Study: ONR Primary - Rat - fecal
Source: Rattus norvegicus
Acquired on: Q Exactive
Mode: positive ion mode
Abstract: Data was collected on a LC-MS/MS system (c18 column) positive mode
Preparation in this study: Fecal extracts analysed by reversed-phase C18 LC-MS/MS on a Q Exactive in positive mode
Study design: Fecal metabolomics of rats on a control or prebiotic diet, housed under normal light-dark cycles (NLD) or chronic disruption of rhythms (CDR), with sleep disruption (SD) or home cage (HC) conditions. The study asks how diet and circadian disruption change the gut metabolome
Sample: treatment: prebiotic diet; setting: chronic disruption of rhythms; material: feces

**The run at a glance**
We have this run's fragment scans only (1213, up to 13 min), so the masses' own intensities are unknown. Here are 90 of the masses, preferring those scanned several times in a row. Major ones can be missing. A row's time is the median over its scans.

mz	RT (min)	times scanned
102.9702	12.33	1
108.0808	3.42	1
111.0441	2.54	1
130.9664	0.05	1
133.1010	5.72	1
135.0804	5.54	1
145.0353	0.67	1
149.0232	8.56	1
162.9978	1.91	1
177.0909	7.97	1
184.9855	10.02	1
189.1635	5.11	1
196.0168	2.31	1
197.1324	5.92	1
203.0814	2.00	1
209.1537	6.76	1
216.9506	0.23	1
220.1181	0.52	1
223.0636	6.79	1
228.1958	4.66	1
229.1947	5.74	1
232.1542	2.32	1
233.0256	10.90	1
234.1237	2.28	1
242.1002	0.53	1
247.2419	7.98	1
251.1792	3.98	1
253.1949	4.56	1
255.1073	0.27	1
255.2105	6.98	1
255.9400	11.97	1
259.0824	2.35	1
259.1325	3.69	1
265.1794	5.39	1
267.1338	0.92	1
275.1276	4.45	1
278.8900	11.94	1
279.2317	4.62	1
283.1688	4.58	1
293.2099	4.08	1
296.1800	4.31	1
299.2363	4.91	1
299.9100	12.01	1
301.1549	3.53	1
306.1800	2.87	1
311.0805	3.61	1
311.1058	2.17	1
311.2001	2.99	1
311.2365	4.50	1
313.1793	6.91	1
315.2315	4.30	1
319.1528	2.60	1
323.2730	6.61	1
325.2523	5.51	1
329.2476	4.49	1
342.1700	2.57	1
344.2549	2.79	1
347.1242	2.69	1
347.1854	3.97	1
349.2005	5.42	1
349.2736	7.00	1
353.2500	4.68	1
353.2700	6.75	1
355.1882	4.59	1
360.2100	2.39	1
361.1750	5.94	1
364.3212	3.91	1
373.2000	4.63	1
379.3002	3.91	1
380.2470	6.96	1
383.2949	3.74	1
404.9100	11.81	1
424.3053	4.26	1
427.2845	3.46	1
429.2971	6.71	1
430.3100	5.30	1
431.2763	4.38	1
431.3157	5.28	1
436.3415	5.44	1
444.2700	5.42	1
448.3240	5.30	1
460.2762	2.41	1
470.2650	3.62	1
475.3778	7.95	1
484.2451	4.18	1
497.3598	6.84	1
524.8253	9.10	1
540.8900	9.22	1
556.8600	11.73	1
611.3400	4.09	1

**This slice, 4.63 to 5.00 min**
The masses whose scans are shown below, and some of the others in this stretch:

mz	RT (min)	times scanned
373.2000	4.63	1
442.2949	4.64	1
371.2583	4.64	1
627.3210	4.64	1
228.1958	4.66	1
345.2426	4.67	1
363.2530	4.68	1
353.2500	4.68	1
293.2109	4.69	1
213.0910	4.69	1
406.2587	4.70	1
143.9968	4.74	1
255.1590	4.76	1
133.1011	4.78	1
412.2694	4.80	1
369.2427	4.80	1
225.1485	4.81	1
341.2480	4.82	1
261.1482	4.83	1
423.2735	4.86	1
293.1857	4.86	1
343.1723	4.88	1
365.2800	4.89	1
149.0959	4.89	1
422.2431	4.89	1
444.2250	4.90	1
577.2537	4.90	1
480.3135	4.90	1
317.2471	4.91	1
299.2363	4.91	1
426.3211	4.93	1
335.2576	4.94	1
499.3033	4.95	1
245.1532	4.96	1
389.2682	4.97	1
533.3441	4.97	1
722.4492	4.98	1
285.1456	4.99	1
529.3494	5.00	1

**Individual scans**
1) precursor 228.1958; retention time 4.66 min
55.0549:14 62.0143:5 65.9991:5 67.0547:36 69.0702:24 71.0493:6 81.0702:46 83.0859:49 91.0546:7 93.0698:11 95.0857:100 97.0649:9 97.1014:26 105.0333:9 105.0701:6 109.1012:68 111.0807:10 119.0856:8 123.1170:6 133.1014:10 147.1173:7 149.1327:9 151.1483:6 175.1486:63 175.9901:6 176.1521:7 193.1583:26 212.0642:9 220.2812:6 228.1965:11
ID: The ion is C13H26NO2+.
Annotated peaks: 55.0549 C4H7+; 67.0547 C5H7+; 69.0702 C5H9+; 71.0493 C4H7O+; 81.0702 C6H9+; 83.0859 C6H11+; 91.0546 C7H7+; 93.0698 C7H9+; 95.0857 C7H11+; 97.0649 C6H9O+; 97.1014 C7H13+; 105.0701 C8H9+; 109.1012 C8H13+; 111.0807 C7H11O+; 119.0856 C9H11+; 123.1170 C9H15+; 133.1014 C10H13+; 147.1173 C11H15+; 149.1327 C11H17+; 151.1483 C11H19+; 175.1486 C13H19+; 193.1583 C13H21O+; 228.1965 C13H26NO2+ precursor

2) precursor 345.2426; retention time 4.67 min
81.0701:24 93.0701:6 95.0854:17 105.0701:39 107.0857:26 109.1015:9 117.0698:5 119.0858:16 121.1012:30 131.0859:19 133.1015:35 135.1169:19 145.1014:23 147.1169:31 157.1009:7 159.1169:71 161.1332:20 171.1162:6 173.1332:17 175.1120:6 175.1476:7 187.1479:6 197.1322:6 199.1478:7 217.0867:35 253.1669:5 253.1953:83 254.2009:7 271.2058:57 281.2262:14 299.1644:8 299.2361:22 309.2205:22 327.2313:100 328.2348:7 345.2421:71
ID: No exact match. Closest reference: a known compound, CC1(C(=O)O)CCCC2(C)C1CCC13CC(CCC21)C1(CO)OC31 ([M+H-H2O]+ 317.2111), shifted by +28.0313 (+C2H4). Ion formula C22H33O3+. The scaffold is a hypothesis.
Annotated peaks: 81.0701 C6H9+; 93.0701 C7H9+; 95.0854 C7H11+; 105.0701 C8H9+; 107.0857 C8H11+; 109.1015 C8H13+; 117.0698 C9H9+; 119.0858 C9H11+; 121.1012 C9H13+; 131.0859 C10H11+; 133.1015 C10H13+; 135.1169 C10H15+; 145.1014 C11H13+; 147.1169 C11H15+; 157.1009 C12H13+; 159.1169 C12H15+; 161.1332 C12H17+; 171.1162 C13H15+; 173.1332 C13H17+; 175.1476 C13H19+; 187.1479 C14H19+; 197.1322 C15H17+; 199.1478 C15H19+; 253.1953 C19H25+; 271.2058 C19H27O+; 281.2262 C21H29+; 299.2361 C21H31O+; 309.2205 C22H29O+; 327.2313 C22H31O2+; 345.2421 C22H33O3+ precursor

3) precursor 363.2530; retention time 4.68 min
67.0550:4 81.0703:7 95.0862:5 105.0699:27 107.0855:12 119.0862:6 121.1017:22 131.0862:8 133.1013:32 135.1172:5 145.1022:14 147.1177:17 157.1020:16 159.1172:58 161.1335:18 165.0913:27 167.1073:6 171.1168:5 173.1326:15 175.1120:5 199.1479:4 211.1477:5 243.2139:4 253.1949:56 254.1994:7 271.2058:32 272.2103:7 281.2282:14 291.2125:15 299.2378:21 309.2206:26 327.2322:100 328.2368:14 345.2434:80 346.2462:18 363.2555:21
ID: Likely formula C22H34O4 ([M+H]+, ion C22H35O4+). Class: Steroids and steroid derivatives.
Annotated peaks: 67.0550 C5H7+; 81.0703 C6H9+; 95.0862 C7H11+; 105.0699 C8H9+; 107.0855 C8H11+; 119.0862 C9H11+; 121.1017 C9H13+; 131.0862 C10H11+; 133.1013 C10H13+; 135.1172 C10H15+; 145.1022 C11H13+; 147.1177 C11H15+; 157.1020 C12H13+; 159.1172 C12H15+; 161.1335 C12H17+; 165.0913 C10H13O2+; 167.1073 C10H15O2+; 171.1168 C13H15+; 173.1326 C13H17+; 175.1120 C12H15O+; 199.1479 C15H19+; 253.1949 C19H25+; 271.2058 C19H27O+; 299.2378 C21H31O+; 309.2206 C22H29O+; 327.2322 C22H31O2+; 345.2434 C22H33O3+; 363.2555 C22H35O4+ precursor
Ranked candidates: 0.12 Dinorhyocholic acid, CC(C(=O)O)C1CCC2C3C(O)C(O)C4CC(O)CCC4(C)C3CCC12C as [M+H-H2O]+; 0.09 CC1C(=O)OC2CC3C4CCC5CC(O)C(O)CC5(C)C4CCC3(C)C21 as [M+H]+; 0.08 CC(C(=O)O)C1CCC2C3CCC4CC(O)CCC4(C)C3C(=O)CC12C as [M+H]+; 0.07 Dinoravicholic acid, CC(C(=O)O)C1C(O)CC2C3C(O)CC4CC(O)CCC4(C)C3CCC21C as [M+H-H2O]+; 0.64 none of these

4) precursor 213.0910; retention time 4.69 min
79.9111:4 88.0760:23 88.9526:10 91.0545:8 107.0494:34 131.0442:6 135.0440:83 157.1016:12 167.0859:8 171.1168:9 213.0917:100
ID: Likely formula C14H12O2 ([M+H]+, ion C14H13O2+).
Annotated peaks: 91.0545 C7H7+; 107.0494 C7H7O+; 135.0440 C8H7O2+; 157.1016 C12H13+; 167.0859 C13H11+; 213.0917 C14H13O2+ precursor

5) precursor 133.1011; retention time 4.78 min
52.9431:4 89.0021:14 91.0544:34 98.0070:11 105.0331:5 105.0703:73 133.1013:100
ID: The ion is C10H13+.
Annotated peaks: 91.0544 C7H7+; 105.0703 C8H9+; 133.1013 C10H13+ precursor

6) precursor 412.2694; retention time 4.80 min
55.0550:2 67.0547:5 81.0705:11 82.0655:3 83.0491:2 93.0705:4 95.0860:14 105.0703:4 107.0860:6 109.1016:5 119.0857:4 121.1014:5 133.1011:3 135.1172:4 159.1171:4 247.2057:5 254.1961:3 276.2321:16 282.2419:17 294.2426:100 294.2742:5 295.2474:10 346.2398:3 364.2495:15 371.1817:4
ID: The ion is C22H38NO6+.
Annotated peaks: 67.0547 C5H7+; 81.0705 C6H9+; 93.0705 C7H9+; 95.0860 C7H11+; 107.0860 C8H11+; 109.1016 C8H13+; 121.1014 C9H13+; 135.1172 C10H15+; 159.1171 C12H15+; 247.2057 C17H27O+; 276.2321 C18H30NO+; 282.2419 C17H32NO2+; 294.2426 C18H32NO2+; 364.2495 C21H34NO4+

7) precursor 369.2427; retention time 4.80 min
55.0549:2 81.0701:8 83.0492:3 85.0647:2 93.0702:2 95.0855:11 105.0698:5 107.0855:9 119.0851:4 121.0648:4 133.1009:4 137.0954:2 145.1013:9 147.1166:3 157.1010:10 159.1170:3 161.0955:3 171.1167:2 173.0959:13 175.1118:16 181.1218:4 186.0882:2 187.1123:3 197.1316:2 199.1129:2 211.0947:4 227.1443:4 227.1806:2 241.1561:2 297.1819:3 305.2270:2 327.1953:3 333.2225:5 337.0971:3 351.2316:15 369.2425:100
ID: The ion is C24H33O3+.
Annotated peaks: 55.0549 C4H7+; 81.0701 C6H9+; 83.0492 C5H7O+; 85.0647 C5H9O+; 93.0702 C7H9+; 95.0855 C7H11+; 105.0698 C8H9+; 107.0855 C8H11+; 119.0851 C9H11+; 121.0648 C8H9O+; 133.1009 C10H13+; 137.0954 C9H13O+; 145.1013 C11H13+; 147.1166 C11H15+; 157.1010 C12H13+; 159.1170 C12H15+; 161.0955 C11H13O+; 171.1167 C13H15+; 173.0959 C12H13O+; 175.1118 C12H15O+; 181.1218 C11H17O2+; 187.1123 C13H15O+; 199.1129 C14H15O+; 227.1806 C17H23+; 305.2270 C23H29+; 327.1953 C21H27O3+; 333.2225 C24H29O+; 351.2316 C24H31O2+; 369.2425 C24H33O3+ precursor

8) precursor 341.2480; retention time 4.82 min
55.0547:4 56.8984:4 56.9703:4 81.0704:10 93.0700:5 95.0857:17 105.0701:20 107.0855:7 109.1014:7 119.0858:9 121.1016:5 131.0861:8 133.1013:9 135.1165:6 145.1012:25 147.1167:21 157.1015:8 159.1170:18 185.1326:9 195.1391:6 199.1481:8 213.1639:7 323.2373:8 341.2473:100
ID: The ion is C23H33O2+.
Annotated peaks: 55.0547 C4H7+; 81.0704 C6H9+; 93.0700 C7H9+; 95.0857 C7H11+; 105.0701 C8H9+; 107.0855 C8H11+; 109.1014 C8H13+; 119.0858 C9H11+; 121.1016 C9H13+; 131.0861 C10H11+; 133.1013 C10H13+; 135.1165 C10H15+; 145.1012 C11H13+; 147.1167 C11H15+; 157.1015 C12H13+; 159.1170 C12H15+; 185.1326 C14H17+; 195.1391 C12H19O2+; 199.1481 C15H19+; 213.1639 C16H21+; 323.2373 C23H31O+; 341.2473 C23H33O2+ precursor

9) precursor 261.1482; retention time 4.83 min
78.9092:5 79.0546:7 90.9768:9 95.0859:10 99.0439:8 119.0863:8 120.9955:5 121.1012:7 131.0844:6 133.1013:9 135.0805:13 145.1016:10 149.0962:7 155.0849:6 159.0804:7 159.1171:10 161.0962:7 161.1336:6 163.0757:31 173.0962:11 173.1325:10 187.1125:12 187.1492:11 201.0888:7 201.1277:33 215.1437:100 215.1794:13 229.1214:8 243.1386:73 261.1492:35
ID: The ion is C16H21O3+.
Annotated peaks: 79.0546 C6H7+; 95.0859 C7H11+; 99.0439 C5H7O2+; 119.0863 C9H11+; 121.1012 C9H13+; 133.1013 C10H13+; 135.0805 C9H11O+; 145.1016 C11H13+; 149.0962 C10H13O+; 155.0849 C12H11+; 159.0804 C11H11O+; 159.1171 C12H15+; 161.0962 C11H13O+; 161.1336 C12H17+; 163.0757 C10H11O2+; 173.0962 C12H13O+; 173.1325 C13H17+; 187.1125 C13H15O+; 187.1492 C14H19+; 201.1277 C14H17O+; 215.1437 C15H19O+; 243.1386 C16H19O2+; 261.1492 C16H21O3+ precursor
Ranked candidates: 0.11 CC(C=Cc1c(C)cc(O)c(C)c1C)=CCC(=O)O as [M+H]+; 0.03 C=C1C=C(CCC(C)(O)CCC(=O)O)C(=O)C(C)=C1C as [M+H-H2O]+; 0.86 none of these

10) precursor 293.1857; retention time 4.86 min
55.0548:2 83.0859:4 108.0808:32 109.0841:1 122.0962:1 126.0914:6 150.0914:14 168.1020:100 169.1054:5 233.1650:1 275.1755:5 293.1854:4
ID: The ion is C16H25N2O3+.
Annotated peaks: 108.0808 C7H10N+; 126.0914 C7H12NO+; 150.0914 C9H12NO+; 168.1020 C9H14NO2+; 275.1755 C16H23N2O2+; 293.1854 C16H25N2O3+ precursor

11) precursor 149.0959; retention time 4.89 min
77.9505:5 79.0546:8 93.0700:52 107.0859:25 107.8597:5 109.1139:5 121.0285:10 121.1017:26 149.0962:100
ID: The ion is C10H13O+. May be an in-source fragment.
Annotated peaks: 79.0546 C6H7+; 93.0700 C7H9+; 107.0859 C8H11+; 121.1017 C9H13+; 149.0962 C10H13O+ precursor

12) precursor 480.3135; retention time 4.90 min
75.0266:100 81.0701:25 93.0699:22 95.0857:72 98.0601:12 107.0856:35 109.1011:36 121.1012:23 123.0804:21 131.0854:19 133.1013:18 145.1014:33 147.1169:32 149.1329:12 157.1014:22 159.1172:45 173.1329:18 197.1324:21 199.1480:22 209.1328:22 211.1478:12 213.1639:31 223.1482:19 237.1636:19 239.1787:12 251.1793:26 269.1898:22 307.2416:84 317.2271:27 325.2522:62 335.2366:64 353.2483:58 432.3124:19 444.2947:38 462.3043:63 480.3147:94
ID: The ion is C27H46NO4S+.
Annotated peaks: 75.0266 C3H7S+; 81.0701 C6H9+; 93.0699 C7H9+; 95.0857 C7H11+; 98.0601 C5H8NO+; 107.0856 C8H11+; 109.1011 C8H13+; 121.1012 C9H13+; 123.0804 C8H11O+; 131.0854 C10H11+; 133.1013 C10H13+; 145.1014 C11H13+; 147.1169 C11H15+; 149.1329 C11H17+; 157.1014 C12H13+; 159.1172 C12H15+; 173.1329 C13H17+; 197.1324 C15H17+; 199.1480 C15H19+; 209.1328 C16H17+; 211.1478 C16H19+; 213.1639 C16H21+; 223.1482 C17H19+; 237.1636 C18H21+; 239.1787 C18H23+; 251.1793 C19H23+; 269.1898 C19H25O+; 317.2271 C24H29+; 325.2522 C23H33O+; 335.2366 C24H31O+; 353.2483 C24H33O2+; 432.3124 C26H42NO4+; 444.2947 C27H42NO2S+; 462.3043 C27H44NO3S+; 480.3147 C27H46NO4S+ precursor

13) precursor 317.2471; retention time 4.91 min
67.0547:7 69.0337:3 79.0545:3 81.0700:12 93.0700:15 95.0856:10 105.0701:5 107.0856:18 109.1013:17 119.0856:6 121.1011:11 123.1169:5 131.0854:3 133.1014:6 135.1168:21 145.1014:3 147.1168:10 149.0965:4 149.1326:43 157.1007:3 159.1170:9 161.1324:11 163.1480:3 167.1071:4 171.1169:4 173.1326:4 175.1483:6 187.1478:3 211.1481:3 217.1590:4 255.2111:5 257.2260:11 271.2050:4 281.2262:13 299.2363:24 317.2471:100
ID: The ion is C21H33O2+.
Annotated peaks: 67.0547 C5H7+; 69.0337 C4H5O+; 79.0545 C6H7+; 81.0700 C6H9+; 93.0700 C7H9+; 95.0856 C7H11+; 105.0701 C8H9+; 107.0856 C8H11+; 109.1013 C8H13+; 119.0856 C9H11+; 121.1011 C9H13+; 123.1169 C9H15+; 131.0854 C10H11+; 133.1014 C10H13+; 135.1168 C10H15+; 145.1014 C11H13+; 147.1168 C11H15+; 149.0965 C10H13O+; 149.1326 C11H17+; 157.1007 C12H13+; 159.1170 C12H15+; 161.1324 C12H17+; 163.1480 C12H19+; 167.1071 C10H15O2+; 171.1169 C13H15+; 173.1326 C13H17+; 175.1483 C13H19+; 187.1478 C14H19+; 217.1590 C15H21O+; 255.2111 C19H27+; 257.2260 C19H29+; 271.2050 C19H27O+; 281.2262 C21H29+; 299.2363 C21H31O+; 317.2471 C21H33O2+ precursor

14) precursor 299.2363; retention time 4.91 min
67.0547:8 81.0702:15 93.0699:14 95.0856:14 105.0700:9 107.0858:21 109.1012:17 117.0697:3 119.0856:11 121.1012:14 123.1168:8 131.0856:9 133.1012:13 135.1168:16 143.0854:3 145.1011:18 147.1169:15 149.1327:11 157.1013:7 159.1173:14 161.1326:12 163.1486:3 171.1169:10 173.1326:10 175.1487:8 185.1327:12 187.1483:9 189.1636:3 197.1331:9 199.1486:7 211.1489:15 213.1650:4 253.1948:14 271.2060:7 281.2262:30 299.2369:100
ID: The ion is C21H31O+.
Annotated peaks: 67.0547 C5H7+; 81.0702 C6H9+; 93.0699 C7H9+; 95.0856 C7H11+; 105.0700 C8H9+; 107.0858 C8H11+; 109.1012 C8H13+; 117.0697 C9H9+; 119.0856 C9H11+; 121.1012 C9H13+; 123.1168 C9H15+; 131.0856 C10H11+; 133.1012 C10H13+; 135.1168 C10H15+; 143.0854 C11H11+; 145.1011 C11H13+; 147.1169 C11H15+; 149.1327 C11H17+; 157.1013 C12H13+; 159.1173 C12H15+; 161.1326 C12H17+; 163.1486 C12H19+; 171.1169 C13H15+; 173.1326 C13H17+; 175.1487 C13H19+; 185.1327 C14H17+; 187.1483 C14H19+; 189.1636 C14H21+; 197.1331 C15H17+; 199.1486 C15H19+; 211.1489 C16H19+; 213.1650 C16H21+; 253.1948 C19H25+; 271.2060 C19H27O+; 281.2262 C21H29+; 299.2369 C21H31O+ precursor

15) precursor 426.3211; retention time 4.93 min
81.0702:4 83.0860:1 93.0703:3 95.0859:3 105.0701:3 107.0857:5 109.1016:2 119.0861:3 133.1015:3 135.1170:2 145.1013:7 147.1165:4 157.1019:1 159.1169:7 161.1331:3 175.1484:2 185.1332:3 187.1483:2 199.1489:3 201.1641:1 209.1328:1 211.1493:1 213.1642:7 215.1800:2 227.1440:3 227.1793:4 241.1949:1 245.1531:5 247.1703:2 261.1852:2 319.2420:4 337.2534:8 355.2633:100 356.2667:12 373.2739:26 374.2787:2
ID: Putatively cholic acid (C24H40O5, [M+NH4]+): CC(CCC(=O)O)C1CCC2C3C(O)CC4CC(O)CCC4(C)C3CC(O)C12C.
Annotated peaks: 81.0702 C6H9+; 83.0860 C6H11+; 93.0703 C7H9+; 95.0859 C7H11+; 105.0701 C8H9+; 107.0857 C8H11+; 109.1016 C8H13+; 119.0861 C9H11+; 133.1015 C10H13+; 145.1013 C11H13+; 147.1165 C11H15+; 157.1019 C12H13+; 159.1169 C12H15+; 161.1331 C12H17+; 185.1332 C14H17+; 187.1483 C14H19+; 199.1489 C15H19+; 201.1641 C15H21+; 209.1328 C16H17+; 211.1493 C16H19+; 213.1642 C16H21+; 215.1800 C16H23+; 227.1440 C16H19O+; 227.1793 C17H23+; 337.2534 C24H33O+; 355.2633 C24H35O2+; 373.2739 C24H37O3+

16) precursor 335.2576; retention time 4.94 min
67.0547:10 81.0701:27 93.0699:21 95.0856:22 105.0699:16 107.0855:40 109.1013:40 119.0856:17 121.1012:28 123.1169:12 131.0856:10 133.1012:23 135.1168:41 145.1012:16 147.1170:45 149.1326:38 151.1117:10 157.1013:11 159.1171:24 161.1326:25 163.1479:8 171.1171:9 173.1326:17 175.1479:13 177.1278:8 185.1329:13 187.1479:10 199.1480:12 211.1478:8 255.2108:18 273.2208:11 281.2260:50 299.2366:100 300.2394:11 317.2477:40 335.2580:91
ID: Tentative: 11-Keto-pregnanediol (C21H34O3, [M+H]+), CC(O)C1CCC2C3CCC4CC(O)CCC4(C)C3C(=O)CC12C, or a close isomer.
Annotated peaks: 95.0856 C7H11+; 105.0699 C8H9+; 107.0855 C8H11+; 109.1013 C8H13+; 119.0856 C9H11+; 121.1012 C9H13+; 123.1169 C9H15+; 131.0856 C10H11+; 133.1012 C10H13+; 135.1168 C10H15+; 145.1012 C11H13+; 147.1170 C11H15+; 149.1326 C11H17+; 157.1013 C12H13+; 159.1171 C12H15+; 161.1326 C12H17+; 171.1171 C13H15+; 173.1326 C13H17+; 175.1479 C13H19+; 177.1278 C12H17O+; 187.1479 C14H19+; 255.2108 C19H27+; 281.2260 C21H29+; 299.2366 C21H31O+; 317.2477 C21H33O2+; 335.2580 C21H35O3+ precursor

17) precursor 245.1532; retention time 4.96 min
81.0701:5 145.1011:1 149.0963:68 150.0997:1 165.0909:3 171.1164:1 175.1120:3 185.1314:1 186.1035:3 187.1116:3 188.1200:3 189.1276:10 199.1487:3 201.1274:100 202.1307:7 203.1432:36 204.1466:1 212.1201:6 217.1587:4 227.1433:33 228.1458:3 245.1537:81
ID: The ion is C16H21O2+.
Annotated peaks: 81.0701 C6H9+; 149.0963 C10H13O+; 189.1276 C13H17O+; 201.1274 C14H17O+; 203.1432 C14H19O+; 227.1433 C16H19O+; 245.1537 C16H21O2+ precursor

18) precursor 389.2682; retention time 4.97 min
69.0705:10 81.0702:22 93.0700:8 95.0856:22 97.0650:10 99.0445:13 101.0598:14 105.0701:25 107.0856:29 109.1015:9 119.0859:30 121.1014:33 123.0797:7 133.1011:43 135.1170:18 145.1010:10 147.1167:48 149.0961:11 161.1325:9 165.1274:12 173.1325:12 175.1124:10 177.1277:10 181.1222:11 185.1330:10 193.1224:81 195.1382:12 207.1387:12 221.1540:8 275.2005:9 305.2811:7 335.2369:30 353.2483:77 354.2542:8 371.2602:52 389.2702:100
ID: The ion is C24H37O4+. Class: Steroids and steroid derivatives.
Annotated peaks: 69.0705 C5H9+; 81.0702 C6H9+; 93.0700 C7H9+; 95.0856 C7H11+; 97.0650 C6H9O+; 99.0445 C5H7O2+; 101.0598 C5H9O2+; 105.0701 C8H9+; 107.0856 C8H11+; 109.1015 C8H13+; 119.0859 C9H11+; 121.1014 C9H13+; 123.0797 C8H11O+; 133.1011 C10H13+; 135.1170 C10H15+; 145.1010 C11H13+; 147.1167 C11H15+; 149.0961 C10H13O+; 161.1325 C12H17+; 165.1274 C11H17O+; 173.1325 C13H17+; 175.1124 C12H15O+; 177.1277 C12H17O+; 181.1222 C11H17O2+; 185.1330 C14H17+; 193.1224 C12H17O2+; 195.1382 C12H19O2+; 207.1387 C13H19O2+; 221.1540 C14H21O2+; 275.2005 C18H27O2+; 335.2369 C24H31O+; 353.2483 C24H33O2+; 389.2702 C24H37O4+ precursor
Ranked candidates for C24H36O4 [M+H]+: 0.18 3beta-Hydroxy-11-oxo-5beta-chol-8-en-24-oic Acid, CC(CCC(=O)O)C1CCC2C3=C(C(=O)CC21C)C1(C)CCC(O)CC1CC3; 0.09 3beta-Hydroxy-7-oxochol-5-en-24-oic Acid, CC(CCC(=O)O)C1CCC2C3C(=O)C=C4CC(O)CCC4(C)C3CCC12C; 0.04 3,6-Diketocholanic acid, CC(CCC(=O)O)C1CCC2C3CC(=O)C4CC(=O)CCC4(C)C3CCC12C; 0.69 none of these

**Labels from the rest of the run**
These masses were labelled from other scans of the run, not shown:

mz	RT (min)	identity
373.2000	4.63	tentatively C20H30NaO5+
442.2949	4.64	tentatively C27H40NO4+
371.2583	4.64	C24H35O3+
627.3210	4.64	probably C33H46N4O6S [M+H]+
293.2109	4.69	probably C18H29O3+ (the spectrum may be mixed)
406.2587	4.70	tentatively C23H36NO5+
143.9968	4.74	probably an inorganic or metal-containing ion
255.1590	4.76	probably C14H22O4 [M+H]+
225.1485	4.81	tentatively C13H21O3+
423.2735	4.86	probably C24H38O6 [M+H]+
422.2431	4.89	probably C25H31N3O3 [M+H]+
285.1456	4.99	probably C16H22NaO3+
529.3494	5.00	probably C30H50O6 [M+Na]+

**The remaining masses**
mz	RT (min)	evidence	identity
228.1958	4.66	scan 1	C13H26NO2+
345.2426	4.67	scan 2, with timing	probably [M+H-H2O]+ of the molecule that gives 363.2530 (C22H34O4)
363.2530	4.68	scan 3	probably C22H34O4 [M+H]+
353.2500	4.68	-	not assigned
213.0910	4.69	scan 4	probably C14H12O2 [M+H]+
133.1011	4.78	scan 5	C10H13+
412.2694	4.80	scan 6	C22H38NO6+
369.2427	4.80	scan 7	C24H33O3+
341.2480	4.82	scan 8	C23H33O2+
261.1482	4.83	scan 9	C16H21O3+
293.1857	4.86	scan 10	C16H25N2O3+
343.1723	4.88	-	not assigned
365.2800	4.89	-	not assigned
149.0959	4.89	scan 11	C10H13O+
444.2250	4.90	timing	probably [M+Na]+ of the molecule that gives 422.2431 (C25H31N3O3)
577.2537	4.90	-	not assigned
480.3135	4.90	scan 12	C27H46NO4S+
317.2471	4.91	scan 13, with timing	probably [M+H-H2O]+ of the molecule that gives 335.2576 (tentatively 11-Keto-pregnanediol or an isomer)
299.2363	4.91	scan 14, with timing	probably [M+H-2H2O]+ of the molecule that gives 335.2576 (tentatively 11-Keto-pregnanediol or an isomer)
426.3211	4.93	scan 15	putatively cholic acid, C24H40O5 [M+NH4]+
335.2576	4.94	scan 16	tentatively 11-Keto-pregnanediol or an isomer, C21H34O3 [M+H]+
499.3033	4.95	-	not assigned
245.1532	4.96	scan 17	C16H21O2+
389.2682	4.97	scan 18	C24H37O4+
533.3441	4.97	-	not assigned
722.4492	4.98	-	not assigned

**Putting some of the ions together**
- At 4.68 min, 2 masses probably come from one molecule, C22H34O4: 363.2530 [M+H]+ and 345.2426 [M+H-H2O]+.
- At 4.89 min, 2 masses probably come from one molecule, C25H31N3O3: 422.2431 [M+H]+ and 444.2250 [M+Na]+.
- At 4.94 min, 3 masses probably come from one molecule, tentatively 11-Keto-pregnanediol or an isomer (C21H34O3): 335.2576 [M+H]+, 317.2471 [M+H-H2O]+ and 299.2363 [M+H-2H2O]+.